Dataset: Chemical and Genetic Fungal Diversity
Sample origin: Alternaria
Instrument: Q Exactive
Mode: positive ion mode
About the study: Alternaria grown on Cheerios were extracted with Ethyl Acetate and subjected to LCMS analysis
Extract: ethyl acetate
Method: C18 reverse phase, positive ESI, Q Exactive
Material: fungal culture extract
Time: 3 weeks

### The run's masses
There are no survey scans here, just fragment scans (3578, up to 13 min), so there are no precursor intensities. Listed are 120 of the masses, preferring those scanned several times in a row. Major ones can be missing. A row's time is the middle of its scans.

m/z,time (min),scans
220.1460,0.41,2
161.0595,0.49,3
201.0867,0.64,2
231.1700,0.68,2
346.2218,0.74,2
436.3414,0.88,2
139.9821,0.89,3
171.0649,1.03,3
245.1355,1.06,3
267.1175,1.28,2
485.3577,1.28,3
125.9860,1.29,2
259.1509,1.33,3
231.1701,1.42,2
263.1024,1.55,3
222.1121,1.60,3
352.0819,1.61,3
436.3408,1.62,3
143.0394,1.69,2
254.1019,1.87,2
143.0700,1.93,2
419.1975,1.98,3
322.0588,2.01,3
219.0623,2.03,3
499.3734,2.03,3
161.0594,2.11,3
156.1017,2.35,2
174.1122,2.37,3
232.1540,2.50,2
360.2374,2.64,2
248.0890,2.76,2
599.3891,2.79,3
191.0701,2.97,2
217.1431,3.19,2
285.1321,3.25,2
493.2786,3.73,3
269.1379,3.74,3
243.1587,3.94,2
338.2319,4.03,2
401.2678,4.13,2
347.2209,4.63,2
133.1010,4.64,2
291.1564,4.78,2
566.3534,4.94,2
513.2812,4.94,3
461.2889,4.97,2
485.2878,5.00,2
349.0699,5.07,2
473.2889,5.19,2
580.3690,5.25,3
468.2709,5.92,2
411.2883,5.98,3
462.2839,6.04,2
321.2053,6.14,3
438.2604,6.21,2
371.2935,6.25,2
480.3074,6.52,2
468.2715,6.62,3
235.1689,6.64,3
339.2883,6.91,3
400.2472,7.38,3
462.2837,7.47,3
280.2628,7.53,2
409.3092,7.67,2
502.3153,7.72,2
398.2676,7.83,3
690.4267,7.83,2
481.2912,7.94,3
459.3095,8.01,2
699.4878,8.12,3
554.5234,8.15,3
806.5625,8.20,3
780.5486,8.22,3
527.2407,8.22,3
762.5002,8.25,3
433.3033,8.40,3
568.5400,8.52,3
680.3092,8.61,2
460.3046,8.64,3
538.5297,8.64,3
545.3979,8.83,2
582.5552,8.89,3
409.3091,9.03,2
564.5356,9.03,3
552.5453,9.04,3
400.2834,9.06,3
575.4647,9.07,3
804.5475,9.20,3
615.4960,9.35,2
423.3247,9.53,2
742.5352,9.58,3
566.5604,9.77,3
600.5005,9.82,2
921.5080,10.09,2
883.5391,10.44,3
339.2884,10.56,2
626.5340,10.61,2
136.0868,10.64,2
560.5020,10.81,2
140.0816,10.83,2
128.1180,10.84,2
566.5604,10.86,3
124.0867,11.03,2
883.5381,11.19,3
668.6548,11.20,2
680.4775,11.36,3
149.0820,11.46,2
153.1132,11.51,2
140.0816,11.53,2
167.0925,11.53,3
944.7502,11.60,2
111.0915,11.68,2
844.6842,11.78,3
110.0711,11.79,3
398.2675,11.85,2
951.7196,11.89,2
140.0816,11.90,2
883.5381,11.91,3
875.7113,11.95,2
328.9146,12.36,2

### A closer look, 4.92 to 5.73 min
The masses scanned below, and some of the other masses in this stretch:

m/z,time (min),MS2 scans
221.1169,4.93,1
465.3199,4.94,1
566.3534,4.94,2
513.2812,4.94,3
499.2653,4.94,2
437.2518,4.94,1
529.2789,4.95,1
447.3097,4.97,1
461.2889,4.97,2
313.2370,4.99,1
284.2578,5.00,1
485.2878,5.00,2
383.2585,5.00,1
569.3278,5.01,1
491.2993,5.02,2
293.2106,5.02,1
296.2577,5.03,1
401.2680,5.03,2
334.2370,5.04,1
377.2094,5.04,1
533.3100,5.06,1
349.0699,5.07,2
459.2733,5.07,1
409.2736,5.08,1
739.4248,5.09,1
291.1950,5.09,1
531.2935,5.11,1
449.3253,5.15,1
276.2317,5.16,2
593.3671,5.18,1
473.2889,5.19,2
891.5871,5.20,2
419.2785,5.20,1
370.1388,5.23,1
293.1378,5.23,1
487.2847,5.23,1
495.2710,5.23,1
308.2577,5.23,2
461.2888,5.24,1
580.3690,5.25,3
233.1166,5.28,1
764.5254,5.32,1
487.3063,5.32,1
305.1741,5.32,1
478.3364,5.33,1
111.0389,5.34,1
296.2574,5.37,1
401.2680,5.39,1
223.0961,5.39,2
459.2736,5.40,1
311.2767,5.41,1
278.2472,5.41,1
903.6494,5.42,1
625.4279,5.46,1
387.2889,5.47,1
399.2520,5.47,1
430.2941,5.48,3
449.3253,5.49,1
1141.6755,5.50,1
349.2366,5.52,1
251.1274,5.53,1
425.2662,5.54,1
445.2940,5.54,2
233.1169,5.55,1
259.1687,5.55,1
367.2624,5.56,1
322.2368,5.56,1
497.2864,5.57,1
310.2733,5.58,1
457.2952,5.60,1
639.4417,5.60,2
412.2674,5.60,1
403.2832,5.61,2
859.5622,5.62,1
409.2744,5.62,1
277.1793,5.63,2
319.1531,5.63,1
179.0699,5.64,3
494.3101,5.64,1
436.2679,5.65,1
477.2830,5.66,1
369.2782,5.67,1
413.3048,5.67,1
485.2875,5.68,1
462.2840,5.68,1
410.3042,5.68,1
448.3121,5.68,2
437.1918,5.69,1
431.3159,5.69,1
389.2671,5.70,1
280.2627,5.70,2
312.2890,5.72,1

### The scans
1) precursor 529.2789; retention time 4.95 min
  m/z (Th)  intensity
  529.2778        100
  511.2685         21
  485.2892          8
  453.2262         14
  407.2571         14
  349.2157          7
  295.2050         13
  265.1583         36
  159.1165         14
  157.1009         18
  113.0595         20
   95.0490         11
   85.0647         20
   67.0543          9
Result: Peaks explained: 511.2685 C30H39O7+, 265.1583 C19H21O+, 113.0595 C6H9O2+, 85.0647 C5H9O+. The ion is C30H41O8+.

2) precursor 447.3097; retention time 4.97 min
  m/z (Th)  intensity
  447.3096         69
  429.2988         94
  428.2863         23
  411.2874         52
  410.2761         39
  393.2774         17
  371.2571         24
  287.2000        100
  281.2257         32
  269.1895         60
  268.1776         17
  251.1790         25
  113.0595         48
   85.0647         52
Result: Peaks explained: 429.2988 C27H41O4+, 287.2000 C19H27O2+. The ion is C27H43O5+. Likely class: Steroids and steroid derivatives.

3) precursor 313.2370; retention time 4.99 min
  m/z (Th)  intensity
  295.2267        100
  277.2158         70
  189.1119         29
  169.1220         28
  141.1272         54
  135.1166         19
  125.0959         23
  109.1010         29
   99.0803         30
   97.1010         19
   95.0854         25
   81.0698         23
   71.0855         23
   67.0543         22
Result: Assigned ions: 295.2267 C18H31O3+, 277.2158 C18H29O2+, 109.1010 C8H13+, 99.0803 C6H11O+, 95.0854 C7H11+, 81.0698 C6H9+. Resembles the [M+H-H2O]+ spectrum of FA 18:2;O3 (m/z 311.2217); the precursor differs by +H2. Ion formula C18H33O4+. The formula is firmer than the structure.

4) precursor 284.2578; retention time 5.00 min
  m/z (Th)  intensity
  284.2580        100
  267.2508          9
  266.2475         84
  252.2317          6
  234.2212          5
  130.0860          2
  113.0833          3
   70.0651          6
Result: Peaks explained: 266.2475 C17H32NO+, 252.2317 C16H30NO+, 234.2212 C16H28N+, 70.0651 C4H8N+. Likely formula C17H33NO2 ([M+H]+, ion C17H34NO2+).

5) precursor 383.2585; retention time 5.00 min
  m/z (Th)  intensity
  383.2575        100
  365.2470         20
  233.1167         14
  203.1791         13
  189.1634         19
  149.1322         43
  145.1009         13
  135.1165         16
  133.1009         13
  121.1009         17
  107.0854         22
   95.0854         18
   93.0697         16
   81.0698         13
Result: Peaks explained: 365.2470 C25H33O2+, 149.1322 C11H17+, 107.0854 C8H11+. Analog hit: terpestacin | CC1=CCC2(C)C(=O)C(O)=C(C(C)CO)C2CC=C(C)C(O)CCC(C)=CCC1 | [M+H-H2O]+ | delta -2.0157 | -H2. That gives C25H35O3+. Treat the relationship as a lead only.

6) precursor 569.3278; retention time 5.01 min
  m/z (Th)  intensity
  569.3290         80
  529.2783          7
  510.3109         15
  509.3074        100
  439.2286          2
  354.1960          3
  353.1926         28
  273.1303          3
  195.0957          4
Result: Fragments: 509.3074 C26H46NaO8+, 353.1926 C17H30NaO6+. Likely formula C28H50O10 ([M+Na]+, ion C28H50NaO10+). Likely class: Prenol lipids.
Possible structures for C28H50O10 [M+Na]+ (probability): 0.18 Cosmosporaside H, CC(=O)OC(CC(O)C(C)(O)CCC=C(C)C)C(C)=CCOC(C(O)CO)C(O)C(CO)OCC=C(C)C | 0.82 something else

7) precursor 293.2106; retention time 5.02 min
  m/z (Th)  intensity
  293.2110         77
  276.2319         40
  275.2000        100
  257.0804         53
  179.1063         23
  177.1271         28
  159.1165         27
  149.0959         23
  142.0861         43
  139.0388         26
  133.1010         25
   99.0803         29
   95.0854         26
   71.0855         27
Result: Assigned ions: 275.2000 C18H27O2+, 177.1271 C12H17O+, 99.0803 C6H11O+. The ion is C18H29O3+.

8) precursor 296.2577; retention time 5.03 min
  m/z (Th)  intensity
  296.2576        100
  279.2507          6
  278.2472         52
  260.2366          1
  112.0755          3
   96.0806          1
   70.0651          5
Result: Assigned ions: 278.2472 C18H32NO+, 112.0755 C6H10NO+, 70.0651 C4H8N+. The ion is C18H34NO2+.

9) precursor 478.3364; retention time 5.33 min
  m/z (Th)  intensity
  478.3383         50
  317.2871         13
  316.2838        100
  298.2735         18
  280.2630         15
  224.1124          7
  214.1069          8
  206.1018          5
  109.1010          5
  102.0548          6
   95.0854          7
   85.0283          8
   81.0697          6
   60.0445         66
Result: Assigned ions: 316.2838 C18H38NO3+, 298.2735 C18H36NO2+, 280.2630 C18H34NO+, 214.1069 C10H16NO4+, 85.0283 C4H5O2+, 60.0445 C2H6NO+. The ion is C24H48NO8+. Likely class: Sphingolipids.

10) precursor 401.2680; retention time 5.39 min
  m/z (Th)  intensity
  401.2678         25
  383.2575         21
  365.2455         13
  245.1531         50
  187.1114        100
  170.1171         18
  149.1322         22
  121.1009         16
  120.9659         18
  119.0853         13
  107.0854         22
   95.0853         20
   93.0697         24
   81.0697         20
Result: Assigned product ions: 245.1531 C16H21O2+, 187.1114 C13H15O+, 149.1322 C11H17+, 93.0697 C7H9+. The ion is C25H37O4+.

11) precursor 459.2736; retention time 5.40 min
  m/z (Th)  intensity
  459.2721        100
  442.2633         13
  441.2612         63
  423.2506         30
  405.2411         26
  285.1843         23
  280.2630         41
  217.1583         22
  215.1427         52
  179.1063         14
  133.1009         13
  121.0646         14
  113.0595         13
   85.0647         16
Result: Fragments: 441.2612 C27H37O5+, 405.2411 C27H33O3+, 285.1843 C19H25O2+, 215.1427 C15H19O+. The ion is C27H39O6+.

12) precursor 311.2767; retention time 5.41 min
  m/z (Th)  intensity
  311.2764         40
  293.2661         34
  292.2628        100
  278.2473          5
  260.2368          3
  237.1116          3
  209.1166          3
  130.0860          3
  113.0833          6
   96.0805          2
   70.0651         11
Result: The ion is C19H36NO2+. The selected precursor is its M+1 isotope peak.

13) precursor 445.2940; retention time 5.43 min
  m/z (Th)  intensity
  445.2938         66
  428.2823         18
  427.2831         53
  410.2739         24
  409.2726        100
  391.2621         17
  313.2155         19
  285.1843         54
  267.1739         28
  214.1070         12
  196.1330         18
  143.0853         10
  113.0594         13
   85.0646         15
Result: Assigned ions: 427.2831 C27H39O4+, 409.2726 C27H37O3+, 285.1843 C19H25O2+, 267.1739 C19H23O+. The ion is C27H41O5+. Likely class: Steroids and steroid derivatives.

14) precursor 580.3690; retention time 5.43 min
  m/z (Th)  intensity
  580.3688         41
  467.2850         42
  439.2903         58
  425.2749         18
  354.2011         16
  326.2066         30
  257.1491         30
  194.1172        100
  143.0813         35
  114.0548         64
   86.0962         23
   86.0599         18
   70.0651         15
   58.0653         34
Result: Assigned ions: 467.2850 C23H39N4O6+, 439.2903 C22H39N4O5+, 194.1172 C11H16NO2+, 114.0548 C5H8NO2+. The ion is C29H50N5O7+.

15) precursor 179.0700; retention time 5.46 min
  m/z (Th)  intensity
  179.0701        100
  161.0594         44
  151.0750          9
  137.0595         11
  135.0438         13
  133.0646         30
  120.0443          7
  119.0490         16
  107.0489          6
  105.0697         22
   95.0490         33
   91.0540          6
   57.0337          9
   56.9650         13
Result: Peaks explained: 161.0594 C10H9O2+, 133.0646 C9H9O+, 95.0490 C6H7O+. Likely formula C10H10O3 ([M+H]+, ion C10H11O3+).

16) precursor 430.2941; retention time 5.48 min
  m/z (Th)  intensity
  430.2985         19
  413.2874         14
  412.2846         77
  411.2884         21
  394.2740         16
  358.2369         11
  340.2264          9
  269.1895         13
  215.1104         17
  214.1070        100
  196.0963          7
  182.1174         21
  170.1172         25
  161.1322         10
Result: Losses: H2O (water) to 412.2846, H4O2 (two waters) to 394.2740. Level 2: C26H39NO4 | [M+H]+ | CC1CC(C)C2C(C=CC(C3(C)OC3C)C2C(=O)c2c(O)c(C(C)CC)n(C)c2O)C1

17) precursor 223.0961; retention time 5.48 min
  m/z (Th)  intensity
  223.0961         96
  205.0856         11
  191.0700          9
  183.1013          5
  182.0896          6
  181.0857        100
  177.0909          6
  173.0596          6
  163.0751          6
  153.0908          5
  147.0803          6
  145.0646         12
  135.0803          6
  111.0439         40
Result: Fragments: 181.0857 C10H13O3+, 111.0439 C6H7O2+. The ion is C12H15O4+.

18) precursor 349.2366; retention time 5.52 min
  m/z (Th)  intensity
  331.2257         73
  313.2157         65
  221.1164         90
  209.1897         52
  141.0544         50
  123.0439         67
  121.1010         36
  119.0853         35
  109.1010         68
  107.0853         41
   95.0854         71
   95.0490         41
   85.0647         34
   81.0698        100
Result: Precursor loses H2O to 331.2257, 2 H2O to 313.2157. Assigned product ions: 331.2257 C21H31O3+, 221.1164 C13H17O3+, 95.0854 C7H11+, 81.0698 C6H9+. Likely formula C21H32O4 ([M+H]+, ion C21H33O4+).

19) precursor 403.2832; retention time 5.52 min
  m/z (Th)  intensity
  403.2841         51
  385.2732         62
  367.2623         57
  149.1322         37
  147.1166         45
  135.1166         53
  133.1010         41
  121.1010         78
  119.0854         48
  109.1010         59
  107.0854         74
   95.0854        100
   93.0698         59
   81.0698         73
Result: Precursor loses H2O to 385.2732, 2 H2O to 367.2623. Assigned product ions: 107.0854 C8H11+, 95.0854 C7H11+. [M+H]+ of C25H38O4; best candidate, uncertain: terpestacin, CC1=CCC2(C)C(=O)C(O)=C(C(C)CO)C2CC=C(C)C(O)CCC(C)=CCC1.
Possible structures for C25H38O4 [M+H]+ (probability): 0.51 terpestacin, CC1=CCC2(C)C(=O)C(O)=C(C(C)CO)C2CC=C(C)C(O)CCC(C)=CCC1 | 0.49 something else

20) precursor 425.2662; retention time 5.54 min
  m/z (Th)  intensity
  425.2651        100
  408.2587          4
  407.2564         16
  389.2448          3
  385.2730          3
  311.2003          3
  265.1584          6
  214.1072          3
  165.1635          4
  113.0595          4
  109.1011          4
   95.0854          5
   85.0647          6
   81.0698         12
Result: Appears at about the same time as scan 19, and together they fit one molecule, C25H38O4, as [M+H]+ there and [M+Na]+ here. The ion is then C25H38NaO4+.
Possible structures for C25H38O4 [M+Na]+ (probability): 0.21 Oxprenoate, CCCC1CC2=CC(=O)CCC2(C)C2CCC3(C)C(CCC3(O)CCC(=O)O)C12 | 0.12 CC(C)=CC1CC(C)C2(CCC3(C)CC4C5C(=CCC32)COC5(O)CC4(C)O)O1 | 0.09 Drophiobolin A, CC1=CC(=O)C2C(C=O)=CCC3C(C)(CCC3(O)C(C)CCCC(C)(C)O)CC12 | 0.08 CC(C)=CC1CC(C)C2(CCC3(C)CC4C5C(=CCC32)C(O)OC5CC4(C)O)O1 | 0.03 CC(C)=CC1CC(C)C2(CCC3(C)CC4C(C(=O)CC4(C)O)C(CO)=CCC32)O1 (in silico) | 0.47 something else

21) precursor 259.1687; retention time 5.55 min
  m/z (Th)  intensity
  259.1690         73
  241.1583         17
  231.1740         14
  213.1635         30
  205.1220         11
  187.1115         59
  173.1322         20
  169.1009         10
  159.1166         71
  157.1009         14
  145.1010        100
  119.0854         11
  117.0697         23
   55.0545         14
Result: Peaks explained: 159.1166 C12H15+, 145.1010 C11H13+. The ion is C17H23O2+.

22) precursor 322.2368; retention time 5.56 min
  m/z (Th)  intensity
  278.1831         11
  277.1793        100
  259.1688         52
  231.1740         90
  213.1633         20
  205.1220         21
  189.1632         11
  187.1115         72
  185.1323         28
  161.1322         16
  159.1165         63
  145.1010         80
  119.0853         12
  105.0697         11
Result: Precursor loses C2H7N to 277.1793, C3H9NO2 to 231.1740. Assigned ions: 277.1793 C17H25O3+, 231.1740 C16H23O+. Best ion formula, uncertain: C19H32NO3+.

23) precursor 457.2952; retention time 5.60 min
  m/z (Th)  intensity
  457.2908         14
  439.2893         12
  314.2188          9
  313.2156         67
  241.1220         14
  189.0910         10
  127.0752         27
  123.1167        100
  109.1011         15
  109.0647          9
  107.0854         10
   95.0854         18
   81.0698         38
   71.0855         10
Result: Fragments: 313.2156 C21H29O2+, 127.0752 C7H11O2+, 123.1167 C9H15+, 109.1011 C8H13+, 95.0854 C7H11+, 81.0698 C6H9+. Best ion formula, uncertain: C28H41O5+.

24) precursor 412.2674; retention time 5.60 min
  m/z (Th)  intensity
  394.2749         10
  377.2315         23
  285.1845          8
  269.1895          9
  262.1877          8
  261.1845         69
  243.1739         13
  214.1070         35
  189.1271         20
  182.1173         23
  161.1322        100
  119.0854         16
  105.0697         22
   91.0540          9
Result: Precursor loses H2O + NH3 to 377.2315. Best ion formula, uncertain: C22H38NO6+. This scan alone may not settle the call.

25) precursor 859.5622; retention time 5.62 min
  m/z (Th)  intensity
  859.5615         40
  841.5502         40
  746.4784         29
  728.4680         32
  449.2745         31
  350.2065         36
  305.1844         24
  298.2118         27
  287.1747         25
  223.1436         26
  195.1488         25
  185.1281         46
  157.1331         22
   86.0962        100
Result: Precursor loses H2O to 841.5502. Fragments with one fitting formula: 157.1331 C8H17N2O+, 86.0962 C5H12N+. Often a marker: 86.0962 (leucine or isoleucine immonium); isomers are possible. Formula: undetermined. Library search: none.

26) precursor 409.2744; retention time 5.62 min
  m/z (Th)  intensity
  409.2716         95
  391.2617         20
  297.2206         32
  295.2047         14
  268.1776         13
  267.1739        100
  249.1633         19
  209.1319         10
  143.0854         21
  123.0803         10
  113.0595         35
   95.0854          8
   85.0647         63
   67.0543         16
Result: Fragments: 267.1739 C19H23O+, 113.0595 C6H9O2+, 85.0647 C5H9O+. Best ion formula, uncertain: C27H37O3+.

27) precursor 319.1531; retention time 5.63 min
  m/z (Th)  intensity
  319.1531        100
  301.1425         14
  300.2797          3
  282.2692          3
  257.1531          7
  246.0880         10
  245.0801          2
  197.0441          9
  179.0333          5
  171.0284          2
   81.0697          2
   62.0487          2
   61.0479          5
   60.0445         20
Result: Precursor loses H2O to 301.1425. Assigned product ions: 301.1425 C18H21O4+, 257.1531 C17H21O2+, 197.0441 C9H9O5+, 179.0333 C9H7O4+, 171.0284 C7H7O5+, 81.0697 C6H9+. Likely formula C18H22O5 ([M+H]+, ion C18H23O5+).

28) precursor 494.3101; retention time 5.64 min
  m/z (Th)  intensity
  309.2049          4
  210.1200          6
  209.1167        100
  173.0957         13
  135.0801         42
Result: [M+NH4]+ of C27H40O7, probably CCCCOCCOCC(O)COc1ccc(C(C)(C)c2ccc(OCC(O)CO)cc2)cc1.
Possible structures for C27H40O7 [M+NH4]+ (probability): 0.78 CCCCOCCOCC(O)COc1ccc(C(C)(C)c2ccc(OCC(O)CO)cc2)cc1 | 0.22 something else

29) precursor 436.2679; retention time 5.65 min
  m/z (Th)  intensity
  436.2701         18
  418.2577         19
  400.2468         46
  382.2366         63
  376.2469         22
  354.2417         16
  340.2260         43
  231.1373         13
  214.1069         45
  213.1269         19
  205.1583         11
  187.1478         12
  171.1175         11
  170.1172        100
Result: Peaks explained: 400.2468 C24H34NO4+, 382.2366 C24H32NO3+, 170.1172 C9H16NO2+. Likely formula C24H37NO6 ([M+H]+, ion C24H38NO6+).

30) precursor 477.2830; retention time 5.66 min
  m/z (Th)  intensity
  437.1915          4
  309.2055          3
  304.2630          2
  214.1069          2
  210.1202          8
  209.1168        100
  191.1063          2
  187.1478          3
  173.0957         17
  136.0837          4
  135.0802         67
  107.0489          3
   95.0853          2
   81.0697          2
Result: Assigned product ions: 209.1168 C12H17O3+, 173.0957 C12H13O+, 135.0802 C9H11O+. [M+H]+ of C27H40O7, probably CCCCOCCOCC(O)COc1ccc(C(C)(C)c2ccc(OCC(O)CO)cc2)cc1. Likely class: Benzene and substituted derivatives.
Possible structures for C27H40O7 [M+H]+ (probability): 0.73 CCCCOCCOCC(O)COc1ccc(C(C)(C)c2ccc(OCC(O)CO)cc2)cc1 | 0.27 something else

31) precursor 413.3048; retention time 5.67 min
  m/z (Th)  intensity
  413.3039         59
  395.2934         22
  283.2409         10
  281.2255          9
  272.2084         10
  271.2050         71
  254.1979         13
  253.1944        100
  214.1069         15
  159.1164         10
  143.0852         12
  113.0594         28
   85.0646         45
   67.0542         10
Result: Assigned ions: 395.2934 C27H39O2+, 271.2050 C19H27O+, 253.1944 C19H25+, 143.0852 C11H11+, 113.0594 C6H9O2+, 85.0646 C5H9O+. The ion is C27H41O3+. Likely class: Steroids and steroid derivatives.

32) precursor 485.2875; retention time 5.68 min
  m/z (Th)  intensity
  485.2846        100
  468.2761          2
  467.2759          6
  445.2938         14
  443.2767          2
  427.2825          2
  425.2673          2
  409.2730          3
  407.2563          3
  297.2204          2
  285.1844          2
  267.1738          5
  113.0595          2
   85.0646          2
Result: Precursor loses H2O to 467.2759, C2H2O to 443.2767, C2H4O2 to 425.2673. Assigned product ions: 467.2759 C27H40NaO5+, 445.2938 C27H41O5+, 409.2730 C27H37O3+, 267.1738 C19H23O+. Likely formula C27H42O6 ([M+Na]+, ion C27H42NaO6+).

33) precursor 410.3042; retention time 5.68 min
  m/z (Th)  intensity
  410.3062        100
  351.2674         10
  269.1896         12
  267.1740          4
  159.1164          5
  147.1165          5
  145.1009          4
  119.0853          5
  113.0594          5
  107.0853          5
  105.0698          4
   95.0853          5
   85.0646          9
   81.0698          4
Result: Fragments: 351.2674 C25H35O+, 269.1896 C19H25O+, 95.0853 C7H11+, 85.0646 C5H9O+. The ion is C27H40NO2+.

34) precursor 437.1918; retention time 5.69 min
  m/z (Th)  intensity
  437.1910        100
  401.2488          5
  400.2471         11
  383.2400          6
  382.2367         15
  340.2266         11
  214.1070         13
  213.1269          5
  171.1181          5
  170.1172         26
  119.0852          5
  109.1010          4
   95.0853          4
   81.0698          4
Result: Best ion formula, uncertain: C24H30NaO6+. This ion alone may not settle the call.

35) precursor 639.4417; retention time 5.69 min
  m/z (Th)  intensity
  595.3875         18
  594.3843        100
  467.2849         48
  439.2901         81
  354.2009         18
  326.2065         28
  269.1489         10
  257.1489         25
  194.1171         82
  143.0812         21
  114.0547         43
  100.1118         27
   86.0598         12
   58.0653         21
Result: Precursor loses C2H7N to 594.3843. Fragments: 594.3843 C30H52N5O7+, 467.2849 C23H39N4O6+, 439.2901 C22H39N4O5+, 194.1171 C11H16NO2+. Tentatively Homodestcardin, CCC(C)C1NC(=O)C2C(C)CCN2C(=O)C(CC(C)C)OC(=O)CCNC(=O)C(C)N(C)C(=O)C(C(C)CC)N(C)C1=O or a related isomer (C32H55N5O7, [M+NH4]+).

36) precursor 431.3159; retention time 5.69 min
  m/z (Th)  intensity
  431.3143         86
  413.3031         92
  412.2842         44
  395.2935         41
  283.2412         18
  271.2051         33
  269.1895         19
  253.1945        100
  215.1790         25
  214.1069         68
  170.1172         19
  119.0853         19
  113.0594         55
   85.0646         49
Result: Fragments: 413.3031 C27H41O3+, 253.1945 C19H25+, 113.0594 C6H9O2+, 85.0646 C5H9O+. Likely formula C27H42O4 ([M+H]+, ion C27H43O4+). Likely class: Steroids and steroid derivatives.

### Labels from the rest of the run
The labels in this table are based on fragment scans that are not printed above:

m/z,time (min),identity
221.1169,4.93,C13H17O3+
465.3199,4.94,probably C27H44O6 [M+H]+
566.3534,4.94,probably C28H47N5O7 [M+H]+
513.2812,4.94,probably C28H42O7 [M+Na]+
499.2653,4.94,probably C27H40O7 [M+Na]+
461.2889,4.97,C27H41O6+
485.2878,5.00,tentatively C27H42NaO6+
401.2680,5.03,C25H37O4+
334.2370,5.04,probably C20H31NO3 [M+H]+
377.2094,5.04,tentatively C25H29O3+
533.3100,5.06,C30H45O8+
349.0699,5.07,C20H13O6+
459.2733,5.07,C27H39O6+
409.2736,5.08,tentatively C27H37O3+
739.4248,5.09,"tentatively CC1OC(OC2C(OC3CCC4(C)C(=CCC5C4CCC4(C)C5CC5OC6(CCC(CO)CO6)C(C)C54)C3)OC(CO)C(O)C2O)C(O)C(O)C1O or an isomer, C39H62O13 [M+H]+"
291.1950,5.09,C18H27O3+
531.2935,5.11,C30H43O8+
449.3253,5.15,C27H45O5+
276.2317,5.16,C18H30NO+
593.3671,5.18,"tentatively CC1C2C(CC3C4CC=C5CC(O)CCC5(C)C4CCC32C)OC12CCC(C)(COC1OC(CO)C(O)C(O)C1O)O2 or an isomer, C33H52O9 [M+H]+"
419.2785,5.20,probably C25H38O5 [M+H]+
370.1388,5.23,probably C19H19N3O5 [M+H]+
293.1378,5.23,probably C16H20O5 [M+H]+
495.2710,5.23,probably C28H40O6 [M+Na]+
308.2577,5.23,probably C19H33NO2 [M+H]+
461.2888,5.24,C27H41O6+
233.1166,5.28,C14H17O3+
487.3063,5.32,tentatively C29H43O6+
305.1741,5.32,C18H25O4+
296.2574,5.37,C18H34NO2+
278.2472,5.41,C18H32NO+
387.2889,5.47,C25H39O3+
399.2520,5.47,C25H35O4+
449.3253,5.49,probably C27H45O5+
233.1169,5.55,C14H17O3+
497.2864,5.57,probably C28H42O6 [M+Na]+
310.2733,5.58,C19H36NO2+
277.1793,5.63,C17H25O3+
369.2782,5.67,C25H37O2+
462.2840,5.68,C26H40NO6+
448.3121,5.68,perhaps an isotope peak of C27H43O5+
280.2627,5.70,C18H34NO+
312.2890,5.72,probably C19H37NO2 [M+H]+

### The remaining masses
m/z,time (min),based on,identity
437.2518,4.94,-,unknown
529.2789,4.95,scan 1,C30H41O8+
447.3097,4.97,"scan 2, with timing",probably [M+H-H2O]+ of the molecule that gives 465.3199 (C27H44O6)
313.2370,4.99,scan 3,C18H33O4+
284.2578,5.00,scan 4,probably C17H33NO2 [M+H]+
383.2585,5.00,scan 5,C25H35O3+
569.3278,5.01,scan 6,probably C28H50O10 [M+Na]+
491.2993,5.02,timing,probably [M+H]+ of the molecule that gives 513.2812 (C28H42O7)
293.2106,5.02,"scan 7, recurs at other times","C18H29O3+ (perhaps background, or a peak's tail)"
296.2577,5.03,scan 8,C18H34NO2+
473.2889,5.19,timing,probably [M+H]+ of the molecule that gives 495.2710 (C28H40O6)
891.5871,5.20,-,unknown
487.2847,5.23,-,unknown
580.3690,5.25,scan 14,C29H50N5O7+
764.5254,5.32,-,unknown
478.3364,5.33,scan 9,C24H48NO8+
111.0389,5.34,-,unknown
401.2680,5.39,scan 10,C25H37O4+
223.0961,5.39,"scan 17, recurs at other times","C12H15O4+ (perhaps background, or a peak's tail)"
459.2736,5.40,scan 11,C27H39O6+
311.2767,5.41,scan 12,perhaps an isotope peak of C19H36NO2+
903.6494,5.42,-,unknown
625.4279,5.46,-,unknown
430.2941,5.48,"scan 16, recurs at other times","putatively CCC(C)c1c(O)c(C(=O)C2C3C(C)CC(C)CC3C=CC2C2(C)OC2C)c(O)n1C, C26H39NO4 [M+H]+ (perhaps background, or a peak's tail)"
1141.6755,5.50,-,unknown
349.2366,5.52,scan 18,probably C21H32O4 [M+H]+
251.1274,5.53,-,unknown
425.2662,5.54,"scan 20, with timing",probably [M+Na]+ of the molecule that gives 403.2832 (tentatively terpestacin)
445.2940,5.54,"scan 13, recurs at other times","C27H41O5+ (perhaps background, or a peak's tail)"
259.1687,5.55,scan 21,C17H23O2+
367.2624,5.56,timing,probably [M+H-2H2O]+ of the molecule that gives 403.2832 (tentatively terpestacin)
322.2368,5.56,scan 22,tentatively C19H32NO3+
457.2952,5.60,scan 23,tentatively C28H41O5+
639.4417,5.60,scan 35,"tentatively Homodestcardin or an isomer, C32H55N5O7 [M+NH4]+"
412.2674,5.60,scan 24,tentatively C22H38NO6+
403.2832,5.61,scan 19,"tentatively terpestacin, C25H38O4 [M+H]+"
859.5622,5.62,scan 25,unknown
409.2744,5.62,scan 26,tentatively C27H37O3+
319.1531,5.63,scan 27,probably C18H22O5 [M+H]+
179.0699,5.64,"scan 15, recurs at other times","probably C10H10O3 [M+H]+ (perhaps background, or a peak's tail)"
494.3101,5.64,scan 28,"likely CCCCOCCOCC(O)COc1ccc(C(C)(C)c2ccc(OCC(O)CO)cc2)cc1, C27H40O7 [M+NH4]+, usually a lab contaminant"
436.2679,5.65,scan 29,probably C24H37NO6 [M+H]+
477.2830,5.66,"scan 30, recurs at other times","likely CCCCOCCOCC(O)COc1ccc(C(C)(C)c2ccc(OCC(O)CO)cc2)cc1, C27H40O7 [M+H]+, usually a lab contaminant (perhaps background, or a peak's tail)"
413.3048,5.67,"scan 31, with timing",probably [M+H-H2O]+ of the molecule that gives 431.3159 (C27H42O4)
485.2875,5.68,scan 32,probably C27H42O6 [M+Na]+
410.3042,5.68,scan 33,C27H40NO2+
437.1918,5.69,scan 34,tentatively C24H30NaO6+
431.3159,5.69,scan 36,probably C27H42O4 [M+H]+
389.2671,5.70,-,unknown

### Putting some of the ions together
- At 4.94 min, 2 masses probably come from one molecule, C27H44O6: 465.3199 [M+H]+ and 447.3097 [M+H-H2O]+.
- At 4.94 min, 2 masses probably come from one molecule, C28H42O7: 513.2812 [M+Na]+ and 491.2993 [M+H]+.
- At 5.23 min, 2 masses probably come from one molecule, C28H40O6: 495.2710 [M+Na]+ and 473.2889 [M+H]+.
- At 5.61 min, 3 masses probably come from one molecule, tentatively terpestacin (C25H38O4): 403.2832 [M+H]+, 425.2662 [M+Na]+ and 367.2624 [M+H-2H2O]+.
- At 5.69 min, 2 masses probably come from one molecule, C27H42O4: 431.3159 [M+H]+ and 413.3048 [M+H-H2O]+.